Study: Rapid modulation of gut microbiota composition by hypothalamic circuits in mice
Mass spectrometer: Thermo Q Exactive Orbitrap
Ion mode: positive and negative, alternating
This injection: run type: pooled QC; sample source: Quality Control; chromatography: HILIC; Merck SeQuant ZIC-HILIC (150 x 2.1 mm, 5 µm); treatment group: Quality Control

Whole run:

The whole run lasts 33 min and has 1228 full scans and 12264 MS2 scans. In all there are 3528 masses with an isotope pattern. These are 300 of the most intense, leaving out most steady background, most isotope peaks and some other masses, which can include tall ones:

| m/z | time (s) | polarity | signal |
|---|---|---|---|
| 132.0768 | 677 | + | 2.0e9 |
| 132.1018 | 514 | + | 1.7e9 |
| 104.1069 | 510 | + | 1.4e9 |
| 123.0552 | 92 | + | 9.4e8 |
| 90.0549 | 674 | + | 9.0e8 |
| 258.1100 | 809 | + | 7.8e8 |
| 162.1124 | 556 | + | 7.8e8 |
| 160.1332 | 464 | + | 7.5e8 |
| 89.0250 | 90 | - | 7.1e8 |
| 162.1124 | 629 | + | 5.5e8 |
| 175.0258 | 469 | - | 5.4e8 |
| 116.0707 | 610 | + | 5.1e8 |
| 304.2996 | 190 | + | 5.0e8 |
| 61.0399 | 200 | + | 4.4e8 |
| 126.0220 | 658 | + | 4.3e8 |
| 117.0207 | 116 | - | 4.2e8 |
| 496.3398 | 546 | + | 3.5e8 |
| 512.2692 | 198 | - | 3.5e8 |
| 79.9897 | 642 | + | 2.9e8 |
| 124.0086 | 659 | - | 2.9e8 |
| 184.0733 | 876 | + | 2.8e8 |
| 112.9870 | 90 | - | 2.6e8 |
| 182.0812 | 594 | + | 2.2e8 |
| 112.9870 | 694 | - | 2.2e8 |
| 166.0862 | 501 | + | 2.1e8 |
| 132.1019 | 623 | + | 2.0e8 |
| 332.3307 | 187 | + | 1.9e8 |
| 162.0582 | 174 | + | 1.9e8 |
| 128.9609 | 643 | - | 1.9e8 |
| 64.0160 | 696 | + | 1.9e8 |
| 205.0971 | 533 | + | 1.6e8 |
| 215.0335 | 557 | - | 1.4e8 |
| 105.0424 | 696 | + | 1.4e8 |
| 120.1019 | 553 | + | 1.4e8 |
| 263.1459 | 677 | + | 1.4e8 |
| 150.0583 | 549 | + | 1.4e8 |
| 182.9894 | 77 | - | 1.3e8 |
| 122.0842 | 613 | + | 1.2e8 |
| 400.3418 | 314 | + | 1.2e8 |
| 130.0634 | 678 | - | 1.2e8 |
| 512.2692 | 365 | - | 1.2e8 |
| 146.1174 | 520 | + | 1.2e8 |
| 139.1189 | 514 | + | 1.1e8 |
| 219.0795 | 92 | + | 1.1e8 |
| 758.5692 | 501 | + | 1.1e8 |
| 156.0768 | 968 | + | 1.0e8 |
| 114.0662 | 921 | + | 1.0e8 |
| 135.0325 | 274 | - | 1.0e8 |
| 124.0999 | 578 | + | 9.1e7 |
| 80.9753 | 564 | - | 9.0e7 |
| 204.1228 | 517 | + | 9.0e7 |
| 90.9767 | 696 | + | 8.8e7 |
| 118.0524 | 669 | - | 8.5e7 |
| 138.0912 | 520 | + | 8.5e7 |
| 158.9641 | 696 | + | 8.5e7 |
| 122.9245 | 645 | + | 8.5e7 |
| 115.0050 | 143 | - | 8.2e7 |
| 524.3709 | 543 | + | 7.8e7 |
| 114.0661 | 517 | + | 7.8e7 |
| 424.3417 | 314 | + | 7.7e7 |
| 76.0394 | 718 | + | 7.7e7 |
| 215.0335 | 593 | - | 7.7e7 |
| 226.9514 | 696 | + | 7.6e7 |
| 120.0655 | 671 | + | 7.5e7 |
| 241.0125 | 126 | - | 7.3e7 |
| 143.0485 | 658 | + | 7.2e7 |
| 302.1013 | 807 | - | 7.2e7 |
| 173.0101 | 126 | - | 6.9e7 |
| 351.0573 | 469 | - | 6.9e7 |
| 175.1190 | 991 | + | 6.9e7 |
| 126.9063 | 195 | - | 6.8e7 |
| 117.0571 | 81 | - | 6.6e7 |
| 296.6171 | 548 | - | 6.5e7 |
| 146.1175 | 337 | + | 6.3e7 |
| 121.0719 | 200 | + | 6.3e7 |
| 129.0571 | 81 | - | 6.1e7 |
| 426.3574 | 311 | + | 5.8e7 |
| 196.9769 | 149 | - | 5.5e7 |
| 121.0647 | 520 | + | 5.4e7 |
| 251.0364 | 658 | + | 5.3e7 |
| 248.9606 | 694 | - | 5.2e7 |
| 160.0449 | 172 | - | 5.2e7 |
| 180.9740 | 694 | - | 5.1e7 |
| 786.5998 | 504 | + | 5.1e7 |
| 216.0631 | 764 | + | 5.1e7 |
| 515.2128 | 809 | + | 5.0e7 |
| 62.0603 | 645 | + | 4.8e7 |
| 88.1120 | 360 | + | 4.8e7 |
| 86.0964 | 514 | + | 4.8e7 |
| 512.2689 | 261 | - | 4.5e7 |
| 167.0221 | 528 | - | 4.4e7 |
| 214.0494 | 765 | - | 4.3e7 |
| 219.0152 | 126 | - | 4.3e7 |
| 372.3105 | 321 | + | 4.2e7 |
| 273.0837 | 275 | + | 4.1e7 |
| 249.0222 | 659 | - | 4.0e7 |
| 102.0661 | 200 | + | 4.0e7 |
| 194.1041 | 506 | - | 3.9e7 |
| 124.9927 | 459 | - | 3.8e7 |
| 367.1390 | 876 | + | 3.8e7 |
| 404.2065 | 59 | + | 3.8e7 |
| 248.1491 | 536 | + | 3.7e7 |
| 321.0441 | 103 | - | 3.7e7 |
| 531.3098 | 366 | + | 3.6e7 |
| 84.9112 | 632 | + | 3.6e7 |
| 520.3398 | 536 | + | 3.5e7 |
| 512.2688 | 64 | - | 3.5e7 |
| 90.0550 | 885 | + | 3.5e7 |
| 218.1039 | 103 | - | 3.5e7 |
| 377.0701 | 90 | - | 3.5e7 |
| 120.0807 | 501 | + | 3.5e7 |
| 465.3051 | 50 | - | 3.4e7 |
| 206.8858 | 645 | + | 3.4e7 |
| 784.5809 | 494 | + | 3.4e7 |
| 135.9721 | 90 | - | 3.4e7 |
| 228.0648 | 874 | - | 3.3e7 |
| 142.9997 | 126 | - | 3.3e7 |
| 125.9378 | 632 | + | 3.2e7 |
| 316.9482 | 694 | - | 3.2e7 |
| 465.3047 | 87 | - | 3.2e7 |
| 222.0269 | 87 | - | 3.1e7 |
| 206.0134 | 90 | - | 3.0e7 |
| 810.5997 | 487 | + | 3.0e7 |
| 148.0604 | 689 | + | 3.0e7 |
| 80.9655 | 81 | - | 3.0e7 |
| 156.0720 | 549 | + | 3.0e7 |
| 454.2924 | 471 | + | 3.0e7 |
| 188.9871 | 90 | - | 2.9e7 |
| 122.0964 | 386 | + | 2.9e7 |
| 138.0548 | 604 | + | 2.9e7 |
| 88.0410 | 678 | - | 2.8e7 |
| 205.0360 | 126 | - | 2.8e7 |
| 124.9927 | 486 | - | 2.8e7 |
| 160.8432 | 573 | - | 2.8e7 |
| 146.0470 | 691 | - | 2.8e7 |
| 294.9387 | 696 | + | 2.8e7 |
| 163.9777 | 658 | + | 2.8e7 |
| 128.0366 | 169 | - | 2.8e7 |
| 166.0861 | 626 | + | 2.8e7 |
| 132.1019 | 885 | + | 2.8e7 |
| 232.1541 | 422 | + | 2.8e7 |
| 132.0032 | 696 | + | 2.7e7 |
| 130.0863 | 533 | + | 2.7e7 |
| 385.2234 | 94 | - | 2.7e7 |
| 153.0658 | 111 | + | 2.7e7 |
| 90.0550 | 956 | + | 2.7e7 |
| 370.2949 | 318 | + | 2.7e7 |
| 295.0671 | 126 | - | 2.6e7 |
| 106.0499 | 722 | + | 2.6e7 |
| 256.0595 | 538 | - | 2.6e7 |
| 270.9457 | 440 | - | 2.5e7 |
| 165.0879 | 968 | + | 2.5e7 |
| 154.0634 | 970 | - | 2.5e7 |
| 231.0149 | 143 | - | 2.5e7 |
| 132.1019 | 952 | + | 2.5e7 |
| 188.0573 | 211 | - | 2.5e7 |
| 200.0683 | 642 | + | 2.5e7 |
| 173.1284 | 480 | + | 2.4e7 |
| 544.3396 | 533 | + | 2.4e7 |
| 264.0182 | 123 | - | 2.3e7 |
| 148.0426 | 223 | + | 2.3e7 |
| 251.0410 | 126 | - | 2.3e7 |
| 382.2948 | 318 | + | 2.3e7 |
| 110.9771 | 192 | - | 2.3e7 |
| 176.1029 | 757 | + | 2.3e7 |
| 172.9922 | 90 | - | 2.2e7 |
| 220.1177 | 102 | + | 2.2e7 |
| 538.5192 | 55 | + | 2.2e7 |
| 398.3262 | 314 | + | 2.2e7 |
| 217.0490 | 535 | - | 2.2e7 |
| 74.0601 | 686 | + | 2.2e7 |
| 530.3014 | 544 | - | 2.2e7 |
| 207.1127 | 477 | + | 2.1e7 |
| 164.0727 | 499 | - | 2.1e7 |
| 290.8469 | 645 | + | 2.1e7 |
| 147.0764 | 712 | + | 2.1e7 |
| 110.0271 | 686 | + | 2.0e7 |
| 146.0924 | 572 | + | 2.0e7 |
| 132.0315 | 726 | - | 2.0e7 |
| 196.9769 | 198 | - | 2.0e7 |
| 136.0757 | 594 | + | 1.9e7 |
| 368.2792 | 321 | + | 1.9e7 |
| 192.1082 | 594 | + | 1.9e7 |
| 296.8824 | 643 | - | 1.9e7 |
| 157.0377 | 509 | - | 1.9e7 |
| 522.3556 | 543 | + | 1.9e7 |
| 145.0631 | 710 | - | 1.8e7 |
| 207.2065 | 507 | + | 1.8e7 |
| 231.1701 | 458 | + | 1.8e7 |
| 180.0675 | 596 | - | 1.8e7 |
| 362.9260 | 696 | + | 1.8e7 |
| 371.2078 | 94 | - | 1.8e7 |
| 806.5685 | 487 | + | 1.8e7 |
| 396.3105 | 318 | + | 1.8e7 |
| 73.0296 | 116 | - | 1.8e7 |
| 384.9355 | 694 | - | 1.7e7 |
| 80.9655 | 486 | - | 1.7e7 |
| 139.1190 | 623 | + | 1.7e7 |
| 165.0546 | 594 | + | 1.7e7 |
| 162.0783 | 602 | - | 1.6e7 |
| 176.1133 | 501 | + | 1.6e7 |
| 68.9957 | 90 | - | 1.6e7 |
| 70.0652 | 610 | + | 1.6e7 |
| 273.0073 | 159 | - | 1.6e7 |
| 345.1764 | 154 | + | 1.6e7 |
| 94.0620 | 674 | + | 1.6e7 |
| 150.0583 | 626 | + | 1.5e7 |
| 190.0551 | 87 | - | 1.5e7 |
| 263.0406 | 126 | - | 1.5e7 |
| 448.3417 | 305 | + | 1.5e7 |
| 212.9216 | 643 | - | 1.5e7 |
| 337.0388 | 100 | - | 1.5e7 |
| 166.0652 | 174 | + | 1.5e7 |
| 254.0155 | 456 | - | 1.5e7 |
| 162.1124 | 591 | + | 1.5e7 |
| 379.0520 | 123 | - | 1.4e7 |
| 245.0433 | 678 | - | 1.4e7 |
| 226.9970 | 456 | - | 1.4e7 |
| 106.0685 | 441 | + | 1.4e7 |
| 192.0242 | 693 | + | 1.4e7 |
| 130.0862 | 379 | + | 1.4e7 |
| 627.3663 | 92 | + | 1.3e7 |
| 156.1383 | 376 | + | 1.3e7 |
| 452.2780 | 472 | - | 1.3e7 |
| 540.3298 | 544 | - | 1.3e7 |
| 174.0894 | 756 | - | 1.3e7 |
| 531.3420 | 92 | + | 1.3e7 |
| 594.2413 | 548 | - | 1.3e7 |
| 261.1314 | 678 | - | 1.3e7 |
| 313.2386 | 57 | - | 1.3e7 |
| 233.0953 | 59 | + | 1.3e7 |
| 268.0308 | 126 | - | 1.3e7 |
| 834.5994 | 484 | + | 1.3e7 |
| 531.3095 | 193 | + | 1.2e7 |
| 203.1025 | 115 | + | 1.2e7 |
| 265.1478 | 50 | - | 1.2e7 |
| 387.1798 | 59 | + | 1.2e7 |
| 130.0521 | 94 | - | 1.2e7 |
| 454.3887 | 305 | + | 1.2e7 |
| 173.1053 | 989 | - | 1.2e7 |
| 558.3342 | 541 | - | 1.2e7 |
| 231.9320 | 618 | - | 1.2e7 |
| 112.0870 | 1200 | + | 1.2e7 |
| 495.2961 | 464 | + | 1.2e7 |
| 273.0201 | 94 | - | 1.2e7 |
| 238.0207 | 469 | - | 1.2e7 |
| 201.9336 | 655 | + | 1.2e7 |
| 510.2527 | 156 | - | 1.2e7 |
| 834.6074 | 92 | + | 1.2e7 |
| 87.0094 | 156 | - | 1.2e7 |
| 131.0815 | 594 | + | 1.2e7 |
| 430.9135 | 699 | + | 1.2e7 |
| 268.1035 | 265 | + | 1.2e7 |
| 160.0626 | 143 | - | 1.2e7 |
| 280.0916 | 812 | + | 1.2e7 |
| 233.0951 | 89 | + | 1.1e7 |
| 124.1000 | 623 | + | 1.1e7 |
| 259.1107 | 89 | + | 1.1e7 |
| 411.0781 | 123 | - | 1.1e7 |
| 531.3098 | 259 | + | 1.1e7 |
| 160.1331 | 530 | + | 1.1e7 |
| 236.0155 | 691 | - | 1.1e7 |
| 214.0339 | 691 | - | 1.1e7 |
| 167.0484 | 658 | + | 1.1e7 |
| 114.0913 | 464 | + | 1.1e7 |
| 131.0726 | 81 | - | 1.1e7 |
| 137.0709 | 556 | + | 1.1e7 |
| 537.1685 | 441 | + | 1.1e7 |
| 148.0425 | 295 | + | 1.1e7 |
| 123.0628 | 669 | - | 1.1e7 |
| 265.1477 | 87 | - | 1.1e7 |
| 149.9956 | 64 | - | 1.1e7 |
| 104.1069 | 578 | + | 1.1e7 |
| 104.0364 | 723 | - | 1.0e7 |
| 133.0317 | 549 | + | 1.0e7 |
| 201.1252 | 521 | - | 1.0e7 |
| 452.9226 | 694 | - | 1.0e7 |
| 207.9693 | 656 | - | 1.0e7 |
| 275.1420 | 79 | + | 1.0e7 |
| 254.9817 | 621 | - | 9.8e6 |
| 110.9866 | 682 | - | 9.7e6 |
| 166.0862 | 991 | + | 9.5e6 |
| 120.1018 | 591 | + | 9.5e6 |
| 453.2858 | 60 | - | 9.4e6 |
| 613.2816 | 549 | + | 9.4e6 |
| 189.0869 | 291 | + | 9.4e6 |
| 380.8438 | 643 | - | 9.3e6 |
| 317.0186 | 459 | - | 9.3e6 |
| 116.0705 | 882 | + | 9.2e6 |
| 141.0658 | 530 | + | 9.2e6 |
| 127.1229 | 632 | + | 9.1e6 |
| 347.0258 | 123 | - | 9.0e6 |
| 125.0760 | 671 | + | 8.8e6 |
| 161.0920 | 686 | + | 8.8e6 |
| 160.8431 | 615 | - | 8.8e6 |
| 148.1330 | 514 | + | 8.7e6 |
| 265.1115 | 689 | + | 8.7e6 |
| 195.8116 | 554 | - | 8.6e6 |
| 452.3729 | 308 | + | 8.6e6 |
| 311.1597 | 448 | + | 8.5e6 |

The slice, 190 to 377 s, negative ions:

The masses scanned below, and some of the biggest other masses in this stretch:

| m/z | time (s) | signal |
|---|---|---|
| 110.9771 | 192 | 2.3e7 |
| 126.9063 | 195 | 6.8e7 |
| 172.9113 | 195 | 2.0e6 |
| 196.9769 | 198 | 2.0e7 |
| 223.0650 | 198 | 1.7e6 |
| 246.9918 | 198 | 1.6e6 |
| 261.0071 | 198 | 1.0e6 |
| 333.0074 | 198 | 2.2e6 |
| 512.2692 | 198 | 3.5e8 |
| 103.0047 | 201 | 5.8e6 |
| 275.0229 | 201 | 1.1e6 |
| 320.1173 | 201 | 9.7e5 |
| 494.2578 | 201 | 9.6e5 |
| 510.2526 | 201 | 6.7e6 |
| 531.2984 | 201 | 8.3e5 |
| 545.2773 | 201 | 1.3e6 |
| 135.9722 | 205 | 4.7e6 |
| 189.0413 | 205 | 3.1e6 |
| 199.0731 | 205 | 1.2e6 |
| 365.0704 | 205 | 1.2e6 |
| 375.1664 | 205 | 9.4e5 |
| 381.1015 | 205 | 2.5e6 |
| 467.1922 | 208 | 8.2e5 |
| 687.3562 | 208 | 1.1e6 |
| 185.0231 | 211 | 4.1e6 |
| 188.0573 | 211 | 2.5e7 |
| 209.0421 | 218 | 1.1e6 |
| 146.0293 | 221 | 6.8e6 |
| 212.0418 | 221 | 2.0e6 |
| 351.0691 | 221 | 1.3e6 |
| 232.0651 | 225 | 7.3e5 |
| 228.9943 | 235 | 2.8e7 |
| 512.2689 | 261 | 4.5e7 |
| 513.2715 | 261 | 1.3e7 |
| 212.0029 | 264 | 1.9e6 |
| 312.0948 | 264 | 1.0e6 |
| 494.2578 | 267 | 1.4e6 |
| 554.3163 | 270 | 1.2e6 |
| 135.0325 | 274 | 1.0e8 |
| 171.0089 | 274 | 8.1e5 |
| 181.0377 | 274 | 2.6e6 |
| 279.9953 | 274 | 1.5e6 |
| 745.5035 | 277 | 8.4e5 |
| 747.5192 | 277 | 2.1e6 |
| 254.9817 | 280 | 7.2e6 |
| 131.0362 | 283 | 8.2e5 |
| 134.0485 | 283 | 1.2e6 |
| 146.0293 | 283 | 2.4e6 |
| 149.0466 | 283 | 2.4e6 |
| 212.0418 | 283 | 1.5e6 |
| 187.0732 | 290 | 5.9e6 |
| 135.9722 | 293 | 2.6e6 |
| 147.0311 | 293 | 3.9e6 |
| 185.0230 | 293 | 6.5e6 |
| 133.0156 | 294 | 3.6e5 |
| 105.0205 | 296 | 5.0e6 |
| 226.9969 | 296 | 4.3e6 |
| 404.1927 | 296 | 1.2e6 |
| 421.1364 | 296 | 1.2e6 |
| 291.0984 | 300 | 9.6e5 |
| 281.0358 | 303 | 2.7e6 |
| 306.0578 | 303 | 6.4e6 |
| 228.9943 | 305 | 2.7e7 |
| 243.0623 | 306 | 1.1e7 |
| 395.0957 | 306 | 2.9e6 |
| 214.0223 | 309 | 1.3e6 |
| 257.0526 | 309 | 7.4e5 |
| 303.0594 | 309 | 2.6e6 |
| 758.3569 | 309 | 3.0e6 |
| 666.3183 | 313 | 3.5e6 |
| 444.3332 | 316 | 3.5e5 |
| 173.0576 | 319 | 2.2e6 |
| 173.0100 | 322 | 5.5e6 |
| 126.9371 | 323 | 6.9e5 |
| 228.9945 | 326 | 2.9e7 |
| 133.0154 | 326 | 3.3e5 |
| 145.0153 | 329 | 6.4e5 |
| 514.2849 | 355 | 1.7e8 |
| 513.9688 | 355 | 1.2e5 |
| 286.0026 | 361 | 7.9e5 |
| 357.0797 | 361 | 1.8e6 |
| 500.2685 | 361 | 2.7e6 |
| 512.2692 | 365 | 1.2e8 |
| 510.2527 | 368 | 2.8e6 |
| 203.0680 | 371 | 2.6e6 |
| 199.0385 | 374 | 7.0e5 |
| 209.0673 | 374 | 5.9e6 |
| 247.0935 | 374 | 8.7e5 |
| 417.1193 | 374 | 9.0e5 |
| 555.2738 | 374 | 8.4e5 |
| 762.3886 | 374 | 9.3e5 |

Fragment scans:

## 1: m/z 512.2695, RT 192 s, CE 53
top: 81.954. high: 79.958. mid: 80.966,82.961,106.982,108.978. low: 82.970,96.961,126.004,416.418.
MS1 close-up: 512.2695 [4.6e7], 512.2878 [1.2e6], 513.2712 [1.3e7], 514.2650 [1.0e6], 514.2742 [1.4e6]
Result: C26H42NO7S-; most likely C26H43NO7S as [M-H]-. No structure assigned. Much of the strong signal is not assigned to this ion.

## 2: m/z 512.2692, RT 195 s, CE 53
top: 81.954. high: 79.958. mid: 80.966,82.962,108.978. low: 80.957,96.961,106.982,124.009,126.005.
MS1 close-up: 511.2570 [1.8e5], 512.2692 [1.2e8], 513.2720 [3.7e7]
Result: C26H42NO7S-; most likely C26H43NO7S as [M-H]-. No structure assigned. Much of the strong signal is not assigned to this ion.

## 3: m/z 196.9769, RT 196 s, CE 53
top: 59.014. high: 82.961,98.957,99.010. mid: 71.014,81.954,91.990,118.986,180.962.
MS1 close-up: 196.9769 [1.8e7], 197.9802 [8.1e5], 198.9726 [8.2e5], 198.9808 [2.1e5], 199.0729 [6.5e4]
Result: Low-mass fragments fit 71.014 C3H3O2-, 59.014 C2H3O2-. No confident formula. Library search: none.

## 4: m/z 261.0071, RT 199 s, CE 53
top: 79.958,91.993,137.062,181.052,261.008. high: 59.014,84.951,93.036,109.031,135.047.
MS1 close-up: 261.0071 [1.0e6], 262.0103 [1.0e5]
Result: C9H9O7S-; most likely C9H10O7S as [M-H]-. No structure assigned. Estimated probability 0.97. Likely class: Phenylpropanoic acids.
Peak assignments: m/z 261.008 C9H9O7S- (precursor); m/z 93.036 C6H5O-; m/z 59.014 C2H3O2-

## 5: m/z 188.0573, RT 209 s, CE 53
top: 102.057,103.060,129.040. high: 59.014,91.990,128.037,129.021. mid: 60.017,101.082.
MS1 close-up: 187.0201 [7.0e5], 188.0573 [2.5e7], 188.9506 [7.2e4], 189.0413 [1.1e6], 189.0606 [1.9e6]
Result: Neutral losses: C2H4O2 to 128.037, C3H2O3 to 102.057, C5H7NO3 to 59.014. Low-mass fragments fit 59.014 C2H3O2-. No confident formula. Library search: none.

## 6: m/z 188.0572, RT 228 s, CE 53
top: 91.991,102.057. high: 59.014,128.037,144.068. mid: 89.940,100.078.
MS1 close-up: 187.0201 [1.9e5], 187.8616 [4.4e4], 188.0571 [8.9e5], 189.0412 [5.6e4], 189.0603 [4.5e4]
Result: Neutral losses: CO2 to 144.068, C2H4O2 to 128.037, C3H2O3 to 102.057, C5H7NO3 to 59.014. Low-mass fragments fit 59.014 C2H3O2-. No confident formula. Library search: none.

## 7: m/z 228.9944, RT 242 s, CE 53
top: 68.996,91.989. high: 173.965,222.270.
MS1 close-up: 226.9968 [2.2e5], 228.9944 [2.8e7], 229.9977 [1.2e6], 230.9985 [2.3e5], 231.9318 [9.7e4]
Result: Ion formula C4H3F6O4-; adduct and structure open. A better scan would help confirm this. Much of the strong signal is not assigned to this ion.

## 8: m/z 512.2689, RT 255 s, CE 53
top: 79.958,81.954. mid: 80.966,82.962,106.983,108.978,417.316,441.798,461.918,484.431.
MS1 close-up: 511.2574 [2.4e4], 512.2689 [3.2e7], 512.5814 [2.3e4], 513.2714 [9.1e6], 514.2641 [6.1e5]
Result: C26H42NO7S-; most likely C26H43NO7S as [M-H]-. No structure assigned. Much of the strong signal is not assigned to this ion.

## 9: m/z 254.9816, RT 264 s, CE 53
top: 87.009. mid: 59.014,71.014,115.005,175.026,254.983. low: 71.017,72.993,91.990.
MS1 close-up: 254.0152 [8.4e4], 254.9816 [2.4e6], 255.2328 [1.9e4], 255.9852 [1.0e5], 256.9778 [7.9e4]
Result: C6H7O9S-; most likely C6H8O9S as [M-H]-. No structure assigned. Estimated probability 0.98.
Peak assignments: m/z 254.983 C6H7O9S- (precursor); m/z 175.026 C6H7O6- loss of SO3; m/z 87.009 C3H3O3-; m/z 71.014 C3H3O2-; m/z 59.014 C2H3O2-
Candidates for C6H8O9S [M-H]-, with the chance of each: 43% ascorbic acid 2-sulfate, O=C1OC(C(O)CO)C(O)=C1OS(=O)(=O)O; 20% Ascorbic acid 3-sulfate, O=C1OC(C(O)CO)C(OS(=O)(=O)O)=C1O; 37% none of these

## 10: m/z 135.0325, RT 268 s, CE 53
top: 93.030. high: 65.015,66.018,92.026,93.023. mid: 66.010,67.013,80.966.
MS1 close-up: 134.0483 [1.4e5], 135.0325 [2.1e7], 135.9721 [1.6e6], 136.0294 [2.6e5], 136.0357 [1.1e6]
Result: Ion formula probably C5H3N4O-. Much of the strong signal is not assigned to this ion.

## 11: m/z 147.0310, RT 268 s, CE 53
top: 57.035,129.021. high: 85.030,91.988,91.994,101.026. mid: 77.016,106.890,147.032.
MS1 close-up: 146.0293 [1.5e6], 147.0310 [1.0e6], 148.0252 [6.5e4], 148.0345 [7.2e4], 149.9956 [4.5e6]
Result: Neutral losses: H2O to 129.021, CH2O2 to 101.026. Low-mass fragments fit 57.035 C3H5O-. No confident formula. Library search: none.

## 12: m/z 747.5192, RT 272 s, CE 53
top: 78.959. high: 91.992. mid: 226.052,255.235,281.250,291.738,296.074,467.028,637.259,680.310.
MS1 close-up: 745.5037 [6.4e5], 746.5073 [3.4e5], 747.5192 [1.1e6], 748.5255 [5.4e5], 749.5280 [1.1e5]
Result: Likely the lipid PA 36:1 (C39H75O8P, [M+HCOO]-). A better scan would help confirm this. Estimated probability 0.75.
Peak assignments: m/z 78.959 O3P-

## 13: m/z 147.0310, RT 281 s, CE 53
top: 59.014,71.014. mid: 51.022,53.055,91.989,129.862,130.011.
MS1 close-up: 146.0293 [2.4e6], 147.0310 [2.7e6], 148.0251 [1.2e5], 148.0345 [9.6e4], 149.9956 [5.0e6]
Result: Ion formula probably C5H7O5-. Estimated probability 0.81.
Peak assignments: m/z 71.014 C3H3O2- loss of C2H4O3; m/z 59.014 C2H3O2- loss of C3H4O3

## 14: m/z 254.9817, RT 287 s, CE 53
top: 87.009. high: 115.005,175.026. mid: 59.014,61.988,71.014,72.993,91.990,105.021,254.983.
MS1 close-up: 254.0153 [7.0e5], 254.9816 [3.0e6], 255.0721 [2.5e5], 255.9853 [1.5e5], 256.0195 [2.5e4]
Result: C6H7O9S-; most likely C6H8O9S as [M-H]-. No structure assigned. Estimated probability 0.96.
Peak assignments: m/z 254.983 C6H7O9S- (precursor); m/z 87.009 C3H3O3-; m/z 72.993 C2HO3-; m/z 71.014 C3H3O2-; m/z 59.014 C2H3O2-
Candidates for C6H8O9S [M-H]-, with the chance of each: 43% ascorbic acid 2-sulfate, O=C1OC(C(O)CO)C(O)=C1OS(=O)(=O)O; 20% Ascorbic acid 3-sulfate, O=C1OC(C(O)CO)C(OS(=O)(=O)O)=C1O; 37% none of these

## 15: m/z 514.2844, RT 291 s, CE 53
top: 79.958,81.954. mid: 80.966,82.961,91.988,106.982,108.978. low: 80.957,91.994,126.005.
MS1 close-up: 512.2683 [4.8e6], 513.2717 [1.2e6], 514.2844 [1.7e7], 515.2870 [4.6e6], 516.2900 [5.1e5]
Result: C26H44NO7S-; most likely C26H45NO7S as [M-H]-. No structure assigned. Estimated probability 0.85. Likely class: Steroids and steroid derivatives.
Peak assignments: m/z 126.005 CH4NO6-; m/z 80.966 HO3S-
Candidates for C26H45NO7S [M-H]-, with the chance of each: 7% taurohyocholic acid, CC(CCC(=O)NCCS(=O)(=O)O)C1CCC2C3C(O)C(O)C4CC(O)CCC4(C)C3CCC12C; 6% Taurocholic acid, CC(CCC(=O)NCCS(=O)(=O)O)C1CCC2C3C(O)CC4CC(O)CCC4(C)C3CC(O)C12C; 4% CC(CCC(=O)NCCS(=O)(=O)O)C1CCC2C3(O)CCC4CC(O)CCC4(C)C3CC(O)C12C; 83% none of these

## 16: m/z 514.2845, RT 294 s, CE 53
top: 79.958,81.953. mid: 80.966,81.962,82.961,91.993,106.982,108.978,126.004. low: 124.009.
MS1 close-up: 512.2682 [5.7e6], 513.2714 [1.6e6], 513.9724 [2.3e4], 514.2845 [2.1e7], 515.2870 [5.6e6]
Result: [M-H]- of C26H45NO7S; probably Taurocholic acid, CC(CCC(=O)NCCS(=O)(=O)O)C1CCC2C3C(O)CC4CC(O)CCC4(C)C3CC(O)C12C or a near isomer. Much of the strong signal is not assigned to this ion.

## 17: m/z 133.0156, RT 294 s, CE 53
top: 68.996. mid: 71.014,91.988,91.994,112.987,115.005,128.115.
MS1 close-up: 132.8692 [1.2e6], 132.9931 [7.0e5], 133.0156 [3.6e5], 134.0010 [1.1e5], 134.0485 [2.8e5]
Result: Low-mass fragments fit 71.014 C3H3O2-. No confident formula. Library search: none. The spectrum may be mixed.

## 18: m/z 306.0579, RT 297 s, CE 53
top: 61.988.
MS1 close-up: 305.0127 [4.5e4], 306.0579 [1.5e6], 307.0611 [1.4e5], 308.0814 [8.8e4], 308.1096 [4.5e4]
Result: Ranked ion formulas (unconfirmed): C9H12N3O9-, score 0.87. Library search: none.

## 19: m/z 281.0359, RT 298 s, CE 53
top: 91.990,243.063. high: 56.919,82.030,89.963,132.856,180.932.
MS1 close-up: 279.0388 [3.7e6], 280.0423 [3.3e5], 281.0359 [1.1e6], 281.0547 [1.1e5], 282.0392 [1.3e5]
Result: Ion formula probably C9H12ClN2O6-. What was isolated is the M+2 isotope of that ion. Estimated probability 0.89.

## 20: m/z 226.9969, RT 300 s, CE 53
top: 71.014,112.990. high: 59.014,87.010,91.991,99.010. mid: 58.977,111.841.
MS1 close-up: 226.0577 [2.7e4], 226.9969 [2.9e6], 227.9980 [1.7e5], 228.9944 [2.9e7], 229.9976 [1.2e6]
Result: Reads as magnesium adduct ion (MgC8H8O4Cl-). Estimated probability 0.55.

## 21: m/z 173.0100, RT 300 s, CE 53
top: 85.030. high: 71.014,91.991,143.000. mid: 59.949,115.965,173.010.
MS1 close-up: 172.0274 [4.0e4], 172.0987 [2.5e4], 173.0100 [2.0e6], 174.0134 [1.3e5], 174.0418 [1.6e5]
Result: C6H5O6-; most likely C6H6O6 as [M-H]-. No structure assigned. Estimated probability 0.70.
Peak assignments: m/z 173.010 C6H5O6- (precursor); m/z 85.030 C4H5O2- loss of C2O4; m/z 71.014 C3H3O2-

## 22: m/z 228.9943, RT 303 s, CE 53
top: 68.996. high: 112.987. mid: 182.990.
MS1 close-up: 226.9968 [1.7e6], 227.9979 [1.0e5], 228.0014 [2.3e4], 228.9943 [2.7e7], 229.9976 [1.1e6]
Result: Ion formula probably C4H3F6O4-. Estimated probability 0.84.
Peak assignments: m/z 182.990 C3HF6O2- loss of CH2O2; m/z 68.996 CF3-

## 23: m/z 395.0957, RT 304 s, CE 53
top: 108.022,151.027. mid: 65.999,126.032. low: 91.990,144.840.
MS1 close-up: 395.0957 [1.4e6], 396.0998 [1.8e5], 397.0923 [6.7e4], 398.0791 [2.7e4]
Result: No confident formula. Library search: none.

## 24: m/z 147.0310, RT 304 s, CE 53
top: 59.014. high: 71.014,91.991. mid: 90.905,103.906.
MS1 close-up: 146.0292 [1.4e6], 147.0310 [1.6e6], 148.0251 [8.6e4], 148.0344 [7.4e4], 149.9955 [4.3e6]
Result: Low-mass fragments fit 71.014 C3H3O2-, 59.014 C2H3O2-. No confident formula. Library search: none.

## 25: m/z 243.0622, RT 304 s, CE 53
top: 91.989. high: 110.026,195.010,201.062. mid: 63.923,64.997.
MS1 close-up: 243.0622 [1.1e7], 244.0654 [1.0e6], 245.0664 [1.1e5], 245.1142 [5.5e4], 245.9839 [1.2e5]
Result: Ion formula probably C9H11N2O6-. Much of the strong signal is not assigned to this ion.

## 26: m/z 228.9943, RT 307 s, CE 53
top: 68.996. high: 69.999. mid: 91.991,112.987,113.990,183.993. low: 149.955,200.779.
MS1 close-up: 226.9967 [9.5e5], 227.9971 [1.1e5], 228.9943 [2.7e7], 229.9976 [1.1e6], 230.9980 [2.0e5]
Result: Ion formula C4H3F6O4-; adduct and structure open. Estimated probability 0.97. Likely class: Organooxygen compounds. A better scan would help confirm this.
Peak assignments: m/z 68.996 CF3-

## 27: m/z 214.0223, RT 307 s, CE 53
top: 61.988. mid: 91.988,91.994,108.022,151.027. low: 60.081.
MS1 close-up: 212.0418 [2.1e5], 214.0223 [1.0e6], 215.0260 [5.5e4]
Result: Ion formula probably C5H4N5O5-. Estimated probability 0.78.

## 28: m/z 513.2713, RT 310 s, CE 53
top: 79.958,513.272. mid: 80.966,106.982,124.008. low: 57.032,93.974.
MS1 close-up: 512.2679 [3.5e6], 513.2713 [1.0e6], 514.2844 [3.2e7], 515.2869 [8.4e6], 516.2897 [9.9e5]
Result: C26H42NO7S-; most likely C26H43NO7S as [M-H]-. No structure assigned. Estimated probability 0.86. Likely class: Steroids and steroid derivatives. What was isolated is the M+1 isotope of that ion.

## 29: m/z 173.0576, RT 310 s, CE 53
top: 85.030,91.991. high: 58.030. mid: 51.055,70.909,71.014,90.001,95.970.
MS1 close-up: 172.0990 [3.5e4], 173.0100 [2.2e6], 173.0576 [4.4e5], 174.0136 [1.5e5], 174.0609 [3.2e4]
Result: Low-mass fragments fit 85.030 C4H5O2-, 71.014 C3H3O2-, 58.030 C2H4NO-. No confident formula. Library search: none. The spectrum may be mixed.

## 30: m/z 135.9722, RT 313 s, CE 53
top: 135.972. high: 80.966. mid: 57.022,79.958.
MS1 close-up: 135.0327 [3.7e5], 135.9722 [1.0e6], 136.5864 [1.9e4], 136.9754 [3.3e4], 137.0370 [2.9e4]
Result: Likely inorganic or metal-containing ion. A better scan would help confirm this. Estimated probability 0.78.

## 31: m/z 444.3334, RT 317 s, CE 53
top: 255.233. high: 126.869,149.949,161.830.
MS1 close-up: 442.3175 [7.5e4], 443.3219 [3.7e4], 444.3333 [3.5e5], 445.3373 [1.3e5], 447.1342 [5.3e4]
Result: Ion formula probably C24H46NO6-. Much of the strong signal is not assigned to this ion.

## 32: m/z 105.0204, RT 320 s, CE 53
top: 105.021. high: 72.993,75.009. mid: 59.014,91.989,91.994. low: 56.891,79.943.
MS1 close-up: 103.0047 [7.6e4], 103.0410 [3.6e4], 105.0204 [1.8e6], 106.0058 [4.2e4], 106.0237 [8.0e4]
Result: Neutral losses: CH2O to 75.009, CH4O to 72.993. Low-mass fragments fit 75.009 C2H3O3-, 72.993 C2HO3-, 59.014 C2H3O2-. No confident formula. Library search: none.

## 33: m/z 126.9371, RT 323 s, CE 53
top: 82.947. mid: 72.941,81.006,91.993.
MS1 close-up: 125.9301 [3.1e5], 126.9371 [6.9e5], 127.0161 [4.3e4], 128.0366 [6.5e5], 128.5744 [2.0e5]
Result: Likely inorganic or metal-containing ion. Estimated probability 0.65.

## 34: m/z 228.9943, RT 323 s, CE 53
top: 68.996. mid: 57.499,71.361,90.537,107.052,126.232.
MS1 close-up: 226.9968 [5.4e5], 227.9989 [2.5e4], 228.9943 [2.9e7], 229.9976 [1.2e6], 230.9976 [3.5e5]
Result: Ion formula C4H3F6O4-; adduct and structure open. Estimated probability 0.97. Likely class: Organooxygen compounds. A better scan would help confirm this.
Peak assignments: m/z 68.996 CF3-

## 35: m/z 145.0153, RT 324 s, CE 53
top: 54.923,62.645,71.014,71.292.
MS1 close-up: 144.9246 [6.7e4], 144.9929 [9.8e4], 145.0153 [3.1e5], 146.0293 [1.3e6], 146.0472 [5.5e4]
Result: Likely inorganic or metal-containing ion. A better scan would help confirm this. Estimated probability 0.78.

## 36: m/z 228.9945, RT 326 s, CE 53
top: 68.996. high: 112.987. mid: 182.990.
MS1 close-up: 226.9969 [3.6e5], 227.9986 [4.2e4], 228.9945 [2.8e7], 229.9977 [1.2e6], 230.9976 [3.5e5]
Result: Ion formula probably C4H3F6O4-. Estimated probability 0.84.
Peak assignments: m/z 182.990 C3HF6O2- loss of CH2O2; m/z 68.996 CF3-

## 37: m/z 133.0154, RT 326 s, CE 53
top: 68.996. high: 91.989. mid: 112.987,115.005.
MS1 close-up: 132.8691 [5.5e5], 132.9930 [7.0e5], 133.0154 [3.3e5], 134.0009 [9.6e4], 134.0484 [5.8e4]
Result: Ion formula probably C5HN4O-. A better scan would help confirm this. Much of the strong signal is not assigned to this ion. The spectrum may be mixed.

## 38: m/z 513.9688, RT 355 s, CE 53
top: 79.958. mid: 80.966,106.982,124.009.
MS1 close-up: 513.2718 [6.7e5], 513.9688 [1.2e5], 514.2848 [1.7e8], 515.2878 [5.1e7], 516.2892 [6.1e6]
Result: Likely inorganic or metal-containing ion. Estimated probability 0.80. The spectrum may be mixed.

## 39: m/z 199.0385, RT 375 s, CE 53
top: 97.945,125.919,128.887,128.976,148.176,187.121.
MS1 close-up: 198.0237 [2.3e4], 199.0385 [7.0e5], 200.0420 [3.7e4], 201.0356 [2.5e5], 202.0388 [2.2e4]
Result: Likely inorganic or metal-containing ion. Estimated probability 0.65.

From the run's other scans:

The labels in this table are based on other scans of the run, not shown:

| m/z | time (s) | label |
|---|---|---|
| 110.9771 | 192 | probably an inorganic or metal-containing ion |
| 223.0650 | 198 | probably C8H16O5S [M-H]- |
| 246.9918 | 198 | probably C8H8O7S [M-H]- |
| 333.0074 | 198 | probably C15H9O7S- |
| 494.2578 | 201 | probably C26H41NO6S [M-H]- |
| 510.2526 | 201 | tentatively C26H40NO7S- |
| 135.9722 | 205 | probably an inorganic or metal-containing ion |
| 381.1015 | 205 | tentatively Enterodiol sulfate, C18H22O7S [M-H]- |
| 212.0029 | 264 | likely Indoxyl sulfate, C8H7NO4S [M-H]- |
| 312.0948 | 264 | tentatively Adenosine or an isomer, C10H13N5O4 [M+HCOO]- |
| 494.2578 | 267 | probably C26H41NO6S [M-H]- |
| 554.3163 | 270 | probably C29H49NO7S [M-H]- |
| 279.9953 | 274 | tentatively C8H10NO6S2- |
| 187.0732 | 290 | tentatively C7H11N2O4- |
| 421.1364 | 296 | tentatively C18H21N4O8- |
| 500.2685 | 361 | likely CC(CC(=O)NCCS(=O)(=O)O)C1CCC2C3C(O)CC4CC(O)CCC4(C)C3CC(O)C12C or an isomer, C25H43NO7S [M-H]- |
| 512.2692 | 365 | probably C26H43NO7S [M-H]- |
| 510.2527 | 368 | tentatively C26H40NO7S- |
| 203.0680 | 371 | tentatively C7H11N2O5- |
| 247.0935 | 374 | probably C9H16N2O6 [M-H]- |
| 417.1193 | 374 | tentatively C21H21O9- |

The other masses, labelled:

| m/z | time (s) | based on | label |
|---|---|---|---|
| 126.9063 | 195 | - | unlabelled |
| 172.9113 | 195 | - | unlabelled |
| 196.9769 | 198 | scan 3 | unlabelled |
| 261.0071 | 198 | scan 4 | probably C9H10O7S [M-H]- |
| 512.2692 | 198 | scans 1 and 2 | probably C26H43NO7S [M-H]- (the spectrum may be mixed) |
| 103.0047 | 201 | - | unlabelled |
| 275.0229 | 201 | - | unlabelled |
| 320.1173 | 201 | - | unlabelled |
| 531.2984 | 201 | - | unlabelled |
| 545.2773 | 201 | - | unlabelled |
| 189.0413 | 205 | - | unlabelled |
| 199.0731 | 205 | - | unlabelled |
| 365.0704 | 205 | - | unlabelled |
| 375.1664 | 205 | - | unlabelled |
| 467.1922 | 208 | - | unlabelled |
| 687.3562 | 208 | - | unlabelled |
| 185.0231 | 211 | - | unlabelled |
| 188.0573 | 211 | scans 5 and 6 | unlabelled |
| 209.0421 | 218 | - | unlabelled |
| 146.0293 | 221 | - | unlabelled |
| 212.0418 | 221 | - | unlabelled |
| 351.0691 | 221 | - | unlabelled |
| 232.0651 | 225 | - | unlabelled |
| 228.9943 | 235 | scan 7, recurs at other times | probably C4H3F6O4- (the spectrum may be mixed) (perhaps background, or a peak's tail) |
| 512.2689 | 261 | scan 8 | probably C26H43NO7S [M-H]- (the spectrum may be mixed) |
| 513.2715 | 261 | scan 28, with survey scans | probably an isotope peak of 512.2689 |
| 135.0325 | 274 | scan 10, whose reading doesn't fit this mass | unlabelled |
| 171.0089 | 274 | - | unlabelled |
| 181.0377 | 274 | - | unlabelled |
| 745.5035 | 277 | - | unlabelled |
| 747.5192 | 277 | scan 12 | likely PA 36:1, C39H75O8P [M+HCOO]- |
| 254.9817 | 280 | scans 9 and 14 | probably C6H8O9S [M-H]- |
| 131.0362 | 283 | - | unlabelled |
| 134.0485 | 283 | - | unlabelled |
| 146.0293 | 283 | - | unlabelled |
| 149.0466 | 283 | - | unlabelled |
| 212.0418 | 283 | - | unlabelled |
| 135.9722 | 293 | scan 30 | probably an inorganic or metal-containing ion |
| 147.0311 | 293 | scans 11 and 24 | unlabelled |
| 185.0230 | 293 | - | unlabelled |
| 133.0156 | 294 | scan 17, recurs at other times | unlabelled (perhaps background, or a peak's tail) |
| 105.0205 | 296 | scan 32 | unlabelled |
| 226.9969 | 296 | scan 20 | probably a magnesium adduct ion |
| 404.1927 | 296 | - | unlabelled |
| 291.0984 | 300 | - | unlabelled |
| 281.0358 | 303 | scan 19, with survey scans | probably an isotope peak of 279.0388 |
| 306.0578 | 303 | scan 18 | unlabelled |
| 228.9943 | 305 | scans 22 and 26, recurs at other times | tentatively C4H3F6O4- (perhaps background, or a peak's tail) |
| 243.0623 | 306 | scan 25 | tentatively C9H11N2O6- (the spectrum may be mixed) |
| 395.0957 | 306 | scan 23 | unlabelled |
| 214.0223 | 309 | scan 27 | tentatively C5H4N5O5- |
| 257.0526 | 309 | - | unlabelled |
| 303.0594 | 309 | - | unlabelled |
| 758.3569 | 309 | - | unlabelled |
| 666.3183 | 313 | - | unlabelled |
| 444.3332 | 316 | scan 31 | tentatively C24H46NO6- (the spectrum may be mixed) |
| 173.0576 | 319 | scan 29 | unlabelled |
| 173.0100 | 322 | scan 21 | probably C6H6O6 [M-H]- |
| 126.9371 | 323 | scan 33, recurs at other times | probably an inorganic or metal-containing ion (perhaps background, or a peak's tail) |
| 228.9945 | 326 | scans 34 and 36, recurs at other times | probably C4H3F6O4- (perhaps background, or a peak's tail) |
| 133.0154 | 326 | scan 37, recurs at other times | tentatively C5HN4O- (the spectrum may be mixed) (perhaps background, or a peak's tail) |
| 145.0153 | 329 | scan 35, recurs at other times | probably an inorganic or metal-containing ion (perhaps background, or a peak's tail) |
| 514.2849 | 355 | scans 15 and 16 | likely Taurocholic acid or an isomer, C26H45NO7S [M-H]- (the spectrum may be mixed) |
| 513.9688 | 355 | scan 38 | probably an inorganic or metal-containing ion |
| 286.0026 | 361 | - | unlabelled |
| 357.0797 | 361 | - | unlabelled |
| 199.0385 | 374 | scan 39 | probably an inorganic or metal-containing ion |
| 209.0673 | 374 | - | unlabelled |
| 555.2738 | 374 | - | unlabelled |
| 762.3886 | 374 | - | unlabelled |